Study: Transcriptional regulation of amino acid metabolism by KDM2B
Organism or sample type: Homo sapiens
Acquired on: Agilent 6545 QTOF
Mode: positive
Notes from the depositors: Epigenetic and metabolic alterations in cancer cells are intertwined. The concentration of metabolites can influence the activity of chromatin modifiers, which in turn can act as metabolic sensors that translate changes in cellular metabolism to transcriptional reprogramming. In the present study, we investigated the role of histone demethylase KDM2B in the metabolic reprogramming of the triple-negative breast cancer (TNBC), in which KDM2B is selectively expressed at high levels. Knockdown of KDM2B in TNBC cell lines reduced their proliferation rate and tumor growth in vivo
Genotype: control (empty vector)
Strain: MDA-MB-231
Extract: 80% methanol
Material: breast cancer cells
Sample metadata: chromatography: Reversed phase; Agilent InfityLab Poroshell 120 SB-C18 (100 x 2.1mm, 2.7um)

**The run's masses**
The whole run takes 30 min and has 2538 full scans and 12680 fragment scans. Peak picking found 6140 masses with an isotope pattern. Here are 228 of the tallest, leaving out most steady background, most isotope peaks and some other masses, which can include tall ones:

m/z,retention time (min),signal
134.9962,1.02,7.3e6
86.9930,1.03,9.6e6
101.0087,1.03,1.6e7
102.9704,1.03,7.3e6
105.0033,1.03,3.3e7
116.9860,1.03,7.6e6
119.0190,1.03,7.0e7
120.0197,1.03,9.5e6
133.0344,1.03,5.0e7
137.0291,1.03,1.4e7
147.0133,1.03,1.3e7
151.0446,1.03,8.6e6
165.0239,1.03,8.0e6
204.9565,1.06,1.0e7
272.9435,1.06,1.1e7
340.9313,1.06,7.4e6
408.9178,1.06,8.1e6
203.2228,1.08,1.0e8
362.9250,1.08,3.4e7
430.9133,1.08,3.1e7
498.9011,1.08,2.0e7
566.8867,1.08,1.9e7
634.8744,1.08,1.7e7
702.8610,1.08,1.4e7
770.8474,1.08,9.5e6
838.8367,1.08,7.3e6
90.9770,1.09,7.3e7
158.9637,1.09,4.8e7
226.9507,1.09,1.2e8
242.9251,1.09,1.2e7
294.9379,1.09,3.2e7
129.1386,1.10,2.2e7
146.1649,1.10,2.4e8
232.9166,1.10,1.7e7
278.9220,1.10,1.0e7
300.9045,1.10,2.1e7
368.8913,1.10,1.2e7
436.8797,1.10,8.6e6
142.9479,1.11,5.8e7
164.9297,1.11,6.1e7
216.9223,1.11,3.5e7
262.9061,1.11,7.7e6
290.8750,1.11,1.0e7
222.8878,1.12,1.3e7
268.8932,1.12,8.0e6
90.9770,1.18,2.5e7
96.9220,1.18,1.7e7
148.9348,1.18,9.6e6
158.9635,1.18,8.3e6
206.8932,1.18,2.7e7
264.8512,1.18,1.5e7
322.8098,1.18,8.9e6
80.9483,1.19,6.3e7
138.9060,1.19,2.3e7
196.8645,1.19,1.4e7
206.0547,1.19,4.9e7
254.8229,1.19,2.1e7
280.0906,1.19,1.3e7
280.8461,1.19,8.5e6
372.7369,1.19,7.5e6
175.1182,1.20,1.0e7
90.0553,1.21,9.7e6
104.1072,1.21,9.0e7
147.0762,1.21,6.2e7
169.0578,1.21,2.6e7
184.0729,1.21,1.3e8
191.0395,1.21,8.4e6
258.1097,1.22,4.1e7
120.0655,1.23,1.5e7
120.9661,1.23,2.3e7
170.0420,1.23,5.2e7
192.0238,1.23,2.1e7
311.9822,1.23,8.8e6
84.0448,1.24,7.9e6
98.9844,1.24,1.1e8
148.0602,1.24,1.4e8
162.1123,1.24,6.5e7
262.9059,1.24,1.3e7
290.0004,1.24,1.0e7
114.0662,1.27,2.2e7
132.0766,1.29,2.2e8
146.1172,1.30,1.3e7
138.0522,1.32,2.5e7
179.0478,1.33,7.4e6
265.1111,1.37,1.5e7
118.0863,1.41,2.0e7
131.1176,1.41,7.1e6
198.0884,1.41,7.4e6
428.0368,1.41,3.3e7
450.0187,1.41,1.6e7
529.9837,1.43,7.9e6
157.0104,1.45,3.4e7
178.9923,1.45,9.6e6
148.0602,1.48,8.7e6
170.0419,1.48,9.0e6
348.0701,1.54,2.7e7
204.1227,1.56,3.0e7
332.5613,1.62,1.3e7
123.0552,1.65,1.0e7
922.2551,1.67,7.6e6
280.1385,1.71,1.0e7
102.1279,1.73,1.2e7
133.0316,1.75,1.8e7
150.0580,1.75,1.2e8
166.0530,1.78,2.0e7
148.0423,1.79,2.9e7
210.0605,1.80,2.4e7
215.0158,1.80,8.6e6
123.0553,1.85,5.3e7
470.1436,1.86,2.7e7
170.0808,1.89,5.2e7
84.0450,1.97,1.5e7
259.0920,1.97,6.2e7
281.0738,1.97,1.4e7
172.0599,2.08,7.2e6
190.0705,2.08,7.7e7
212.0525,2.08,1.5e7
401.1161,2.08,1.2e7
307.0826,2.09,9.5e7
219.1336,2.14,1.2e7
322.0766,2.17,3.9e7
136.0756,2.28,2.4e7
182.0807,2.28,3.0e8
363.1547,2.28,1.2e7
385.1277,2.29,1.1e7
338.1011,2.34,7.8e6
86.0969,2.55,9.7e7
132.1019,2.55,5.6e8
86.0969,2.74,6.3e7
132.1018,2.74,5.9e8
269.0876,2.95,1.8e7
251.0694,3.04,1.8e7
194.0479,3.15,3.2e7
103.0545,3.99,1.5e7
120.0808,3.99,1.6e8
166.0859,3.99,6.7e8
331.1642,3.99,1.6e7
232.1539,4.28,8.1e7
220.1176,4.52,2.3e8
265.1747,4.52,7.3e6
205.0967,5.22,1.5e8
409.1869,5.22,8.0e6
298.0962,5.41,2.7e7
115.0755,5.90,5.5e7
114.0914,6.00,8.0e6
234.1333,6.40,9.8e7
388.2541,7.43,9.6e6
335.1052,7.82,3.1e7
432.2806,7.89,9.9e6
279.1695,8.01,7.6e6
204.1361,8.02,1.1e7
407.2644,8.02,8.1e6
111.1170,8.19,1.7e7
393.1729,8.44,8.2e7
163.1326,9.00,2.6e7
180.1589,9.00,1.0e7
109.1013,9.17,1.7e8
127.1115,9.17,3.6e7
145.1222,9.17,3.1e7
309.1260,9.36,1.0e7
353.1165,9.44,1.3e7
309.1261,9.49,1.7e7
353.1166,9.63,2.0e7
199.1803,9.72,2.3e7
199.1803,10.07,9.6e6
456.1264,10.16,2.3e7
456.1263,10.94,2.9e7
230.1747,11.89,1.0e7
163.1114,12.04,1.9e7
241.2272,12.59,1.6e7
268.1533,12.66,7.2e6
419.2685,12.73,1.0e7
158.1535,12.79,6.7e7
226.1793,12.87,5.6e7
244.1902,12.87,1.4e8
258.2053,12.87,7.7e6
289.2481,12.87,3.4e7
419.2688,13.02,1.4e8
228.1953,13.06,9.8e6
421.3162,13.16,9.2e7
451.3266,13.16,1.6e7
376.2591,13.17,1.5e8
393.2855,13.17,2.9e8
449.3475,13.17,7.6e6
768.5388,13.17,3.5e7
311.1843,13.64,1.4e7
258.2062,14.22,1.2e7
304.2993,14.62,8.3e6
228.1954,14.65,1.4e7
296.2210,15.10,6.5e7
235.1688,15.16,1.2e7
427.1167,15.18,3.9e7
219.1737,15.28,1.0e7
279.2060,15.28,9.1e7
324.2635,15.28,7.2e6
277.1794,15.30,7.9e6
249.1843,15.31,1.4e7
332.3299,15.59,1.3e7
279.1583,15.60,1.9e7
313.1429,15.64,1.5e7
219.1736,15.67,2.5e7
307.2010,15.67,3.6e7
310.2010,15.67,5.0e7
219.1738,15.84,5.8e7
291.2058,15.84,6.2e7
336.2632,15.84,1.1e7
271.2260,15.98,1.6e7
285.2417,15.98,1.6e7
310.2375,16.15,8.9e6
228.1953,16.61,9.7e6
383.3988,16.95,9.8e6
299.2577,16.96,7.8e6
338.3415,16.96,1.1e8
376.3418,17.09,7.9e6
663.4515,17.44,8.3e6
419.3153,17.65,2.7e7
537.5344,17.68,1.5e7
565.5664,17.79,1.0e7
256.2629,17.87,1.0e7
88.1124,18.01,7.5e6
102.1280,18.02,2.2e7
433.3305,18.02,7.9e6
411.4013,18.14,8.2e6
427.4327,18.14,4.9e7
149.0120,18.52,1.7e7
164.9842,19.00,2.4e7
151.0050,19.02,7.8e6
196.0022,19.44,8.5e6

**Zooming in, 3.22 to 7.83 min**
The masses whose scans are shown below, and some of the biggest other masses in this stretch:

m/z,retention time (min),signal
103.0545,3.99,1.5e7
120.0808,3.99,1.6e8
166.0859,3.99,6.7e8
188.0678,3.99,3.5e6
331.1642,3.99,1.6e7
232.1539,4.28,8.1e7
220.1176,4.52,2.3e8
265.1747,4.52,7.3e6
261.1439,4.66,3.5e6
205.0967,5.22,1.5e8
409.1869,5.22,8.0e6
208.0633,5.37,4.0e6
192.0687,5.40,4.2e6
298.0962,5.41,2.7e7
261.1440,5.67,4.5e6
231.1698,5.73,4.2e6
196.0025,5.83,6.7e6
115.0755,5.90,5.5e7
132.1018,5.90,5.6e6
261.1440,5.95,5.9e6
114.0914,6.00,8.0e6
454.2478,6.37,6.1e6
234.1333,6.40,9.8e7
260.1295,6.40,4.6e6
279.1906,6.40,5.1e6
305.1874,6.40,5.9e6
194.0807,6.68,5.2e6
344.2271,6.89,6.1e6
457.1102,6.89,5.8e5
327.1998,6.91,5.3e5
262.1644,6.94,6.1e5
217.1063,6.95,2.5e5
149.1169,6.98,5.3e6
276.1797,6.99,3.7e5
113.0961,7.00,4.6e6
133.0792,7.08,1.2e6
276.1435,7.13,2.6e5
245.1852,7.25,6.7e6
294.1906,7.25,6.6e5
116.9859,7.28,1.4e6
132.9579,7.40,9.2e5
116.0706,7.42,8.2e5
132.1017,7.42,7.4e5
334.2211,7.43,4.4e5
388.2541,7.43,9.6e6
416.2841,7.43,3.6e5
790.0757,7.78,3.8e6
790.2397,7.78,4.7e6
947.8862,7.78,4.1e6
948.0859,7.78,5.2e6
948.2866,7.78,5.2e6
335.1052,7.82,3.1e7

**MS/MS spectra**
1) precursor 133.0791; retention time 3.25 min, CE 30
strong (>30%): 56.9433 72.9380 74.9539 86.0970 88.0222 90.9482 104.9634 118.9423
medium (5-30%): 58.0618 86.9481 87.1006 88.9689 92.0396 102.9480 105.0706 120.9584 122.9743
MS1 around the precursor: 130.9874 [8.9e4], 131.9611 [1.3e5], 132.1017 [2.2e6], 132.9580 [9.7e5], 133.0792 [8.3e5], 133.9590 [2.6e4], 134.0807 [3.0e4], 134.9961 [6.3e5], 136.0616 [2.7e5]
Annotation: Tentative composition C5H13N2S+. Much of the strong signal is not assigned to this ion. The spectrum may be mixed.

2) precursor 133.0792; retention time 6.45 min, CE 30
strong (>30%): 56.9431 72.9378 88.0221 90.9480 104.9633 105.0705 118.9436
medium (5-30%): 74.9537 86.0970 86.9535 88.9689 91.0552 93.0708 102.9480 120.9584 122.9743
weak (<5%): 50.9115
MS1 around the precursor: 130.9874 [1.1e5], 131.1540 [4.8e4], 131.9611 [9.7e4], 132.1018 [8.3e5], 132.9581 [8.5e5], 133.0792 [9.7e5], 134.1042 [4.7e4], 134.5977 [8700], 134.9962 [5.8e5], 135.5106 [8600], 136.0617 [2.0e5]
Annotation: Tentative composition C5H13N2S+. Much of the strong signal is not assigned to this ion.

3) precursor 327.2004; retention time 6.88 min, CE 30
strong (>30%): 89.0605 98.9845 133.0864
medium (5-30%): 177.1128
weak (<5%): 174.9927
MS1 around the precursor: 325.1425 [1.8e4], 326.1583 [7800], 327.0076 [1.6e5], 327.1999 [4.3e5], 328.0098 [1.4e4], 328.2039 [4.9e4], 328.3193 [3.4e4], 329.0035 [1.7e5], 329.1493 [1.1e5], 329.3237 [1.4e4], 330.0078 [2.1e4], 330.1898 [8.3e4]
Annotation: C14H30O8, seen as [M+H]+; assigned to heptaethylene glycol, OCCOCCOCCOCCOCCOCCOCCO. (p = 0.96). Class: Organooxygen compounds.
Ranked candidates for C14H30O8 [M+H]+:
- heptaethylene glycol, OCCOCCOCCOCCOCCOCCOCCO 0.96
- not listed 0.04
Peak formulas, by exact mass:
- 89.0605: C4H9O2+
- 133.0864: C6H13O3+
- 177.1128: C8H17O4+

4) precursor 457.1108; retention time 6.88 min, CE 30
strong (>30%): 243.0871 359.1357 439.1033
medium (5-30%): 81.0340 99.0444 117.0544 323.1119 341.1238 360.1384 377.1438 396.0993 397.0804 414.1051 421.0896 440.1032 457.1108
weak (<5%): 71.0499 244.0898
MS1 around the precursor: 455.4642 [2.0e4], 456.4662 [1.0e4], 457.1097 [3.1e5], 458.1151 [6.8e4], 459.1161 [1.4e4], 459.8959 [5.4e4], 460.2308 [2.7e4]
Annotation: [M+H]+, C17H21N4O9P, Cc1cc2nc3c(=O)[nH]c(=O)nc-3n(CC(O)C(O)C(O)COP(=O)(O)O)c2cc1C, flavin mononucleotide [level 2]. (Nucleosides, nucleotides, and analogues > Flavin nucleotides).
Peak formulas, by exact mass:
- 71.0499: C4H7O+
- 81.0340: C5H5O+
- 99.0444: C5H7O2+
- 117.0544: C5H9O3+
- 359.1357: C17H19N4O5+ loss of H3PO4
- 439.1033: C17H20N4O8P+ loss of H2O
- 457.1108: precursor

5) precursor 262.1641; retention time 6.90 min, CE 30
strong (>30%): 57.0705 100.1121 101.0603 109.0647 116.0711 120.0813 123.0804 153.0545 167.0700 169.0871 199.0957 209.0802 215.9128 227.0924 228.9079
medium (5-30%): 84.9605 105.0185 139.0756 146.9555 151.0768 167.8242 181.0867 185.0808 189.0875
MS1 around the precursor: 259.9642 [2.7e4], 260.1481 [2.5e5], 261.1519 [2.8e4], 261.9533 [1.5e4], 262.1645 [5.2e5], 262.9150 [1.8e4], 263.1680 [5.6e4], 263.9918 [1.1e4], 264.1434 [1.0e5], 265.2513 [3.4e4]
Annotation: Composition C12H24NO5+; not identified further. (p = 0.94).
Peak formulas, by exact mass:
- 57.0705: C4H9+
- 101.0603: C5H9O2+
- 105.0185: C3H5O4+
- 109.0647: C7H9O+
- 123.0804: C8H11O+
- 139.0756: C8H11O2+
- 151.0768: C9H11O2+
- 167.0700: C9H11O3+
- 169.0871: C9H13O3+
- 181.0867: C10H13O3+
- 185.0808: C9H13O4+

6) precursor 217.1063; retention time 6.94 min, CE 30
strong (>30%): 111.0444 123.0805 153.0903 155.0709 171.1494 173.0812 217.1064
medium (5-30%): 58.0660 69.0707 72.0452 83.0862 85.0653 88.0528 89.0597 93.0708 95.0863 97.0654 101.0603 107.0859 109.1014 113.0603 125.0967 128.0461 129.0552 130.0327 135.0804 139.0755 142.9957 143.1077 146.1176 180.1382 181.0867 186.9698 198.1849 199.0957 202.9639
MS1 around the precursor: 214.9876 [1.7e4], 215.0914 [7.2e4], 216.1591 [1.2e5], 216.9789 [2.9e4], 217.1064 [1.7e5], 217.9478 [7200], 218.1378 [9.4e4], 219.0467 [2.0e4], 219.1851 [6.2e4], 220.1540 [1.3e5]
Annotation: Tentative composition C10H17O5+. (p = 0.83).
Peak formulas, by exact mass:
- 69.0707: C5H9+
- 83.0862: C6H11+
- 85.0653: C5H9O+
- 89.0597: C4H9O2+
- 93.0708: C7H9+
- 95.0863: C7H11+
- 97.0654: C6H9O+
- 101.0603: C5H9O2+
- 107.0859: C8H11+
- 109.1014: C8H13+
- 111.0444: C6H7O2+
- 113.0603: C6H9O2+
- 123.0805: C8H11O+ loss of C2H6O4
- 125.0967: C8H13O+ loss of C2H4O4
- 129.0552: C6H9O3+ loss of C4H8O2
- 135.0804: C9H11O+
- 139.0755: C8H11O2+ loss of C2H6O3
- 143.1077: C8H15O2+ loss of C2H2O3
- 155.0709: C8H11O3+ loss of C2H6O2
- 173.0812: C8H13O4+ loss of C2H4O
- 181.0867: C10H13O3+ loss of 2 H2O
- 217.1064: precursor

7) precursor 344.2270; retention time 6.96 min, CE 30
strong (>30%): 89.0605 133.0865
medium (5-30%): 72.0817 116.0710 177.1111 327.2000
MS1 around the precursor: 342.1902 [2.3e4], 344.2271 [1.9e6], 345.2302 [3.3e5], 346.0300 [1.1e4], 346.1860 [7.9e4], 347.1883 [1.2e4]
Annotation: Comes out with scan 3, and together they fit one molecule, C14H30O8, as [M+H]+ there and [M+NH4]+ here. C14H30O8, seen as [M+NH4]+; assigned to heptaethylene glycol, OCCOCCOCCOCCOCCOCCOCCO. (p = 0.96). Class: Organooxygen compounds.
Ranked candidates for C14H30O8 [M+NH4]+:
- heptaethylene glycol, OCCOCCOCCOCCOCCOCCOCCO 0.96
- not listed 0.04
Peak formulas, by exact mass:
- 89.0605: C4H9O2+
- 133.0865: C6H13O3+

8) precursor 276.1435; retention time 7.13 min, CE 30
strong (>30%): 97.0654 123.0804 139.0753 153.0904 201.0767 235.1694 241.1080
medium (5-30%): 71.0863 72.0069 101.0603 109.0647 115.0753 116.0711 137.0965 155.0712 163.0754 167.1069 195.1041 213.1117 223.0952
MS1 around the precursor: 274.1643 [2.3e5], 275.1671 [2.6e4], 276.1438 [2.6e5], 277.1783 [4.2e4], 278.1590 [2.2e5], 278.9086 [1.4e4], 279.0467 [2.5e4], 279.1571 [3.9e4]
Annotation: Likely formula C12H18O6 ([M+NH4]+, ion C12H22NO6+). (p = 0.95).
Peak formulas, by exact mass:
- 71.0863: C5H11+
- 97.0654: C6H9O+
- 101.0603: C5H9O2+
- 109.0647: C7H9O+
- 115.0753: C6H11O2+
- 123.0804: C8H11O+
- 137.0965: C9H13O+
- 139.0753: C8H11O2+
- 155.0712: C8H11O3+
- 163.0754: C10H11O2+
- 167.1069: C10H15O2+
- 201.0767: C9H13O5+ loss of C3H9NO
- 241.1080: C12H17O5+ loss of H2O + NH3

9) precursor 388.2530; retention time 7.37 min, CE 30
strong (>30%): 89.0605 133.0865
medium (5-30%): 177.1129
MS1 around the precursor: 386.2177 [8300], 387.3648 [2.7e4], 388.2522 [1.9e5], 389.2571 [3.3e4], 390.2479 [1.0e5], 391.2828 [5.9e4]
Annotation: C16H34O9, seen as [M+NH4]+; assigned to Octaethylene glycol, OCCOCCOCCOCCOCCOCCOCCOCCO. (p = 0.90). Class: Organooxygen compounds.
Ranked candidates for C16H34O9 [M+NH4]+:
- Octaethylene glycol, OCCOCCOCCOCCOCCOCCOCCOCCO 0.90
- not listed 0.10
Peak formulas, by exact mass:
- 89.0605: C4H9O2+
- 133.0865: C6H13O3+
- 177.1129: C8H17O4+

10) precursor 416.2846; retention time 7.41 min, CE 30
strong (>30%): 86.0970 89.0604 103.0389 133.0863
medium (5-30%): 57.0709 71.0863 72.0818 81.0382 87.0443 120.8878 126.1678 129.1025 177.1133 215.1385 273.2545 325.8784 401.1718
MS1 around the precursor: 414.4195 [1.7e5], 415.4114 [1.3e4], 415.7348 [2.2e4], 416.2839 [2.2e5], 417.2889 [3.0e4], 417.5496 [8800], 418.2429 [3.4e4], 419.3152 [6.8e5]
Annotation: Tentative composition C18H42NO9+. (p = 0.74).
Peak formulas, by exact mass:
- 57.0709: C4H9+
- 71.0863: C5H11+
- 87.0443: C4H7O2+
- 89.0604: C4H9O2+
- 103.0389: C4H7O3+
- 133.0863: C6H13O3+
- 177.1133: C8H17O4+

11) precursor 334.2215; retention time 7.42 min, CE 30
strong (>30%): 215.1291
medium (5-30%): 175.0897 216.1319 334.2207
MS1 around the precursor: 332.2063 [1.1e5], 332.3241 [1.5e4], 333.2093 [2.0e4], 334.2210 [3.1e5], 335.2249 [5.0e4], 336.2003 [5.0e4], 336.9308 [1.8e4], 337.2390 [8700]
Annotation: Tentative formulas, best first: C16H32NO6+ 0.85.

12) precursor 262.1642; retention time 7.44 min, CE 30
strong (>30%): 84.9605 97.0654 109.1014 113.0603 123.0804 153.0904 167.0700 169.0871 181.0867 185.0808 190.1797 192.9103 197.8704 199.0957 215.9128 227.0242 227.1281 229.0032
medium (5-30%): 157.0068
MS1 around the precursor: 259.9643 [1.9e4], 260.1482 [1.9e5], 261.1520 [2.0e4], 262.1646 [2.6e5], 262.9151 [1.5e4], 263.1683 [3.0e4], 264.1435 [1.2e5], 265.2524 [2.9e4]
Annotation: Composition C12H24NO5+; not identified further. This scan alone may not settle the call.

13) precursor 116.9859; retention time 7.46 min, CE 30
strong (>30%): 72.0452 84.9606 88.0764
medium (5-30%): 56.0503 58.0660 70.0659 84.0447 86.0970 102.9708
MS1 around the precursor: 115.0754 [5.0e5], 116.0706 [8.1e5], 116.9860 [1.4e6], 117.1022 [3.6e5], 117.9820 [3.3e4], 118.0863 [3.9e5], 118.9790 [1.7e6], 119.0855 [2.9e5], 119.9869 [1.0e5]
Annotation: Losses from the precursor: CH4O to 84.9606.

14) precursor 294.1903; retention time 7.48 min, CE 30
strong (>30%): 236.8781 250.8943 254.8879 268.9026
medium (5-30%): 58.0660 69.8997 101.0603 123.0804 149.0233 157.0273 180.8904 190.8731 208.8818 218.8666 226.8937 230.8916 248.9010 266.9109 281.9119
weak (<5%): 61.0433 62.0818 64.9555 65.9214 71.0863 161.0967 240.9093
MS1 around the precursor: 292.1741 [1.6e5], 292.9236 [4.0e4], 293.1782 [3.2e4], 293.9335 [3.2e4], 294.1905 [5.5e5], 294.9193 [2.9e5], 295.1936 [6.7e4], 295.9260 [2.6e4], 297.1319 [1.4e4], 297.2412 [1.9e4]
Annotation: Likely inorganic or metal-containing ion. (p = 0.80)

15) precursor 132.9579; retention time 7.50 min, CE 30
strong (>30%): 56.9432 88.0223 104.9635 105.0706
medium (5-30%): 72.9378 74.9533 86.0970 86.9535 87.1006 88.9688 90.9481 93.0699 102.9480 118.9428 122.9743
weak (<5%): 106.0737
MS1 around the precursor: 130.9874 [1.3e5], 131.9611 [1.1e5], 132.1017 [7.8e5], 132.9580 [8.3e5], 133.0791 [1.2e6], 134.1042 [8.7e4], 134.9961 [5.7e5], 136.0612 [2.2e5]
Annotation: Likely inorganic or metal-containing ion. This scan alone may not settle the call. (p = 0.78) The spectrum may be mixed.

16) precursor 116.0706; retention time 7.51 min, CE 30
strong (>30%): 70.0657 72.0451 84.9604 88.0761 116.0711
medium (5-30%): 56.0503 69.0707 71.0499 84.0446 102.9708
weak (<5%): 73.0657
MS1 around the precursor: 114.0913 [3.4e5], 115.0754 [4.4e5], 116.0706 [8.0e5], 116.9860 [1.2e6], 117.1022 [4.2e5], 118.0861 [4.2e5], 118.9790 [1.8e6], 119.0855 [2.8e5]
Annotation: Likely formula C5H9NO2 ([M+H]+, ion C5H10NO2+). (p = 0.76).
Peak formulas, by exact mass:
- 56.0503: C3H6N+ loss of C2H4O2
- 70.0657: C4H8N+ loss of CH2O2
- 71.0499: C4H7O+ loss of CH3NO
- 72.0451: C3H6NO+ loss of C2H4O
- 73.0657: C4H9O+ loss of HNCO
- 84.0446: C4H6NO+ loss of CH4O
- 88.0761: C4H10NO+ loss of CO
- 116.0711: precursor

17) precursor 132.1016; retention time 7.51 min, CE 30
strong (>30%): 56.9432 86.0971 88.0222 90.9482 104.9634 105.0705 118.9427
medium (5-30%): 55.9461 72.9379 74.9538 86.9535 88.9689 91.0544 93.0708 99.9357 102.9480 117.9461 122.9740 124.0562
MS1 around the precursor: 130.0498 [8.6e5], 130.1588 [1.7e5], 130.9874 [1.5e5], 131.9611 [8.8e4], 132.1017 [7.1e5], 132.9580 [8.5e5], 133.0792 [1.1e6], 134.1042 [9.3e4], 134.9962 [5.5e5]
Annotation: Composition C6H14NO2+; not identified further. Much of the strong signal is not assigned to this ion.

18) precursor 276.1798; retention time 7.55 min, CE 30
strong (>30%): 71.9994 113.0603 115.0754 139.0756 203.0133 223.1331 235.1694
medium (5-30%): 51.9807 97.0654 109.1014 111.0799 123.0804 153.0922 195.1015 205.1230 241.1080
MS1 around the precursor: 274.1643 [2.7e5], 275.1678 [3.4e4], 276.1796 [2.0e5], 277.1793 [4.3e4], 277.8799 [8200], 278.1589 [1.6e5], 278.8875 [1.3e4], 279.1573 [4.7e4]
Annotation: Tentative composition C13H26NO5+. (p = 0.88).
Peak formulas, by exact mass:
- 97.0654: C6H9O+
- 109.1014: C8H13+
- 111.0799: C7H11O+
- 113.0603: C6H9O2+
- 115.0754: C6H11O2+
- 123.0804: C8H11O+
- 139.0756: C8H11O2+
- 195.1015: C11H15O3+
- 205.1230: C13H17O2+
- 223.1331: C13H19O3+ loss of 2 H2O + NH3

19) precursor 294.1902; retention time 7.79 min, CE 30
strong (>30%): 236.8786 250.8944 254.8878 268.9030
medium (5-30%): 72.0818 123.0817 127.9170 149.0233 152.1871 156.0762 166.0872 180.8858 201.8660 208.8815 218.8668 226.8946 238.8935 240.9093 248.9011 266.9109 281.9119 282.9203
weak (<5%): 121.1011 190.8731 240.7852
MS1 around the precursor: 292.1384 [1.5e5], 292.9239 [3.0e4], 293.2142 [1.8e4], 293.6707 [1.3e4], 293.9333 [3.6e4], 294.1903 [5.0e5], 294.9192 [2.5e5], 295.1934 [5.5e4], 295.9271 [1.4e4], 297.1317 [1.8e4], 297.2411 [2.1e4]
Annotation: Likely inorganic or metal-containing ion. (p = 0.80)

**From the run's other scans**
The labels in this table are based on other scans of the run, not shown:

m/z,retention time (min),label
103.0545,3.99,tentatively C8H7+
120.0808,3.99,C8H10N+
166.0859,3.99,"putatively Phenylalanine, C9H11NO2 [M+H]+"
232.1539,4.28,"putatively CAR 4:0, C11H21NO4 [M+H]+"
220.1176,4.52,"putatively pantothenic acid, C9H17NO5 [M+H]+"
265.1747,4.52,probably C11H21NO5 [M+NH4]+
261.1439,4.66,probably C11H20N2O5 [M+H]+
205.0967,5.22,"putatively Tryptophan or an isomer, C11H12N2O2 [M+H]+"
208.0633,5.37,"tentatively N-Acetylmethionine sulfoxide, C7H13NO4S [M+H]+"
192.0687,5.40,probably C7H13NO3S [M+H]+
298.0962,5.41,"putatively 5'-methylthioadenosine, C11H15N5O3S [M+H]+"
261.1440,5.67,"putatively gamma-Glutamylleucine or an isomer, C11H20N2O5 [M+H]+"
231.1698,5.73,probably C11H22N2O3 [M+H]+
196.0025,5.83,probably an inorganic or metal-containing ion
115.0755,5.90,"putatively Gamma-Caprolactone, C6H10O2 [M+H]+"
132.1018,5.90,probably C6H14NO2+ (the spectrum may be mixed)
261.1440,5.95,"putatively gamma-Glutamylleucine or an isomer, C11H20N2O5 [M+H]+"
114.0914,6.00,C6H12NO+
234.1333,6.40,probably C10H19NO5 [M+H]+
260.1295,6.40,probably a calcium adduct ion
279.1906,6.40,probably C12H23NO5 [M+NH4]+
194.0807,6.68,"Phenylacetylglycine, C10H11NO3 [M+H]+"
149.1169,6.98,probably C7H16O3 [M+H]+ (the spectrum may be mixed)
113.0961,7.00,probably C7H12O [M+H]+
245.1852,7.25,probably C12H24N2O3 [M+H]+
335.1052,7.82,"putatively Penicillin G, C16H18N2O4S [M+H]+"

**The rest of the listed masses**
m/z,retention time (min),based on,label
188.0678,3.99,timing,probably [M+Na]+ of the molecule that gives 166.0859 (putatively Phenylalanine)
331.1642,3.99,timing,probably [2M+H]+ of the molecule that gives 166.0859 (putatively Phenylalanine)
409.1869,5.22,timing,probably [2M+H]+ of the molecule that gives 205.0967 (putatively Tryptophan or an isomer)
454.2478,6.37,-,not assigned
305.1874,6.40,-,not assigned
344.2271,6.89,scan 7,"heptaethylene glycol, C14H30O8 [M+NH4]+, usually a lab contaminant"
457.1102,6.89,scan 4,"putatively flavin mononucleotide, C17H21N4O9P [M+H]+"
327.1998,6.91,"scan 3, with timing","probably [M+H]+ of the molecule that gives 344.2271 (heptaethylene glycol), usually a lab contaminant"
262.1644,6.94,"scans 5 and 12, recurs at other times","C12H24NO5+ (perhaps background, or a peak's tail)"
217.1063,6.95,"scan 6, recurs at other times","tentatively C10H17O5+ (perhaps background, or a peak's tail)"
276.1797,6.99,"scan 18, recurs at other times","tentatively C13H26NO5+ (perhaps background, or a peak's tail)"
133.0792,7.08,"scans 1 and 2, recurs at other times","tentatively C5H13N2S+ (the spectrum may be mixed) (perhaps background, or a peak's tail)"
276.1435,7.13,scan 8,probably C12H18O6 [M+NH4]+
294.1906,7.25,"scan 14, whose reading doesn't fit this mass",not assigned
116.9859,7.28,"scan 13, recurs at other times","not assigned (perhaps background, or a peak's tail)"
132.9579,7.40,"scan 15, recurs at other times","probably an inorganic or metal-containing ion (perhaps background, or a peak's tail)"
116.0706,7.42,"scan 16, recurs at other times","probably C5H9NO2 [M+H]+ (perhaps background, or a peak's tail)"
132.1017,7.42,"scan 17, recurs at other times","probably C6H14NO2+ (the spectrum may be mixed) (perhaps background, or a peak's tail)"
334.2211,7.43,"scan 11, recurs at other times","not assigned (perhaps background, or a peak's tail)"
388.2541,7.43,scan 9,"Octaethylene glycol, C16H34O9 [M+NH4]+, usually a lab contaminant"
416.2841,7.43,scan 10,tentatively C18H42NO9+
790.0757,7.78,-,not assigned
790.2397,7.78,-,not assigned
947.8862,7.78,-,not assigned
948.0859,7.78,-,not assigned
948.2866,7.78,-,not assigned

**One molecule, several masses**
- At 3.99 min, 3 masses probably come from one molecule, putatively Phenylalanine (C9H11NO2): 166.0859 [M+H]+, 188.0678 [M+Na]+ and 331.1642 [2M+H]+.
- At 5.22 min, 2 masses probably come from one molecule, putatively Tryptophan or an isomer (C11H12N2O2): 205.0967 [M+H]+ and 409.1869 [2M+H]+.
- At 6.89 min, 2 masses probably come from one molecule, heptaethylene glycol (C14H30O8), usually a lab contaminant: 344.2271 [M+NH4]+ and 327.1998 [M+H]+.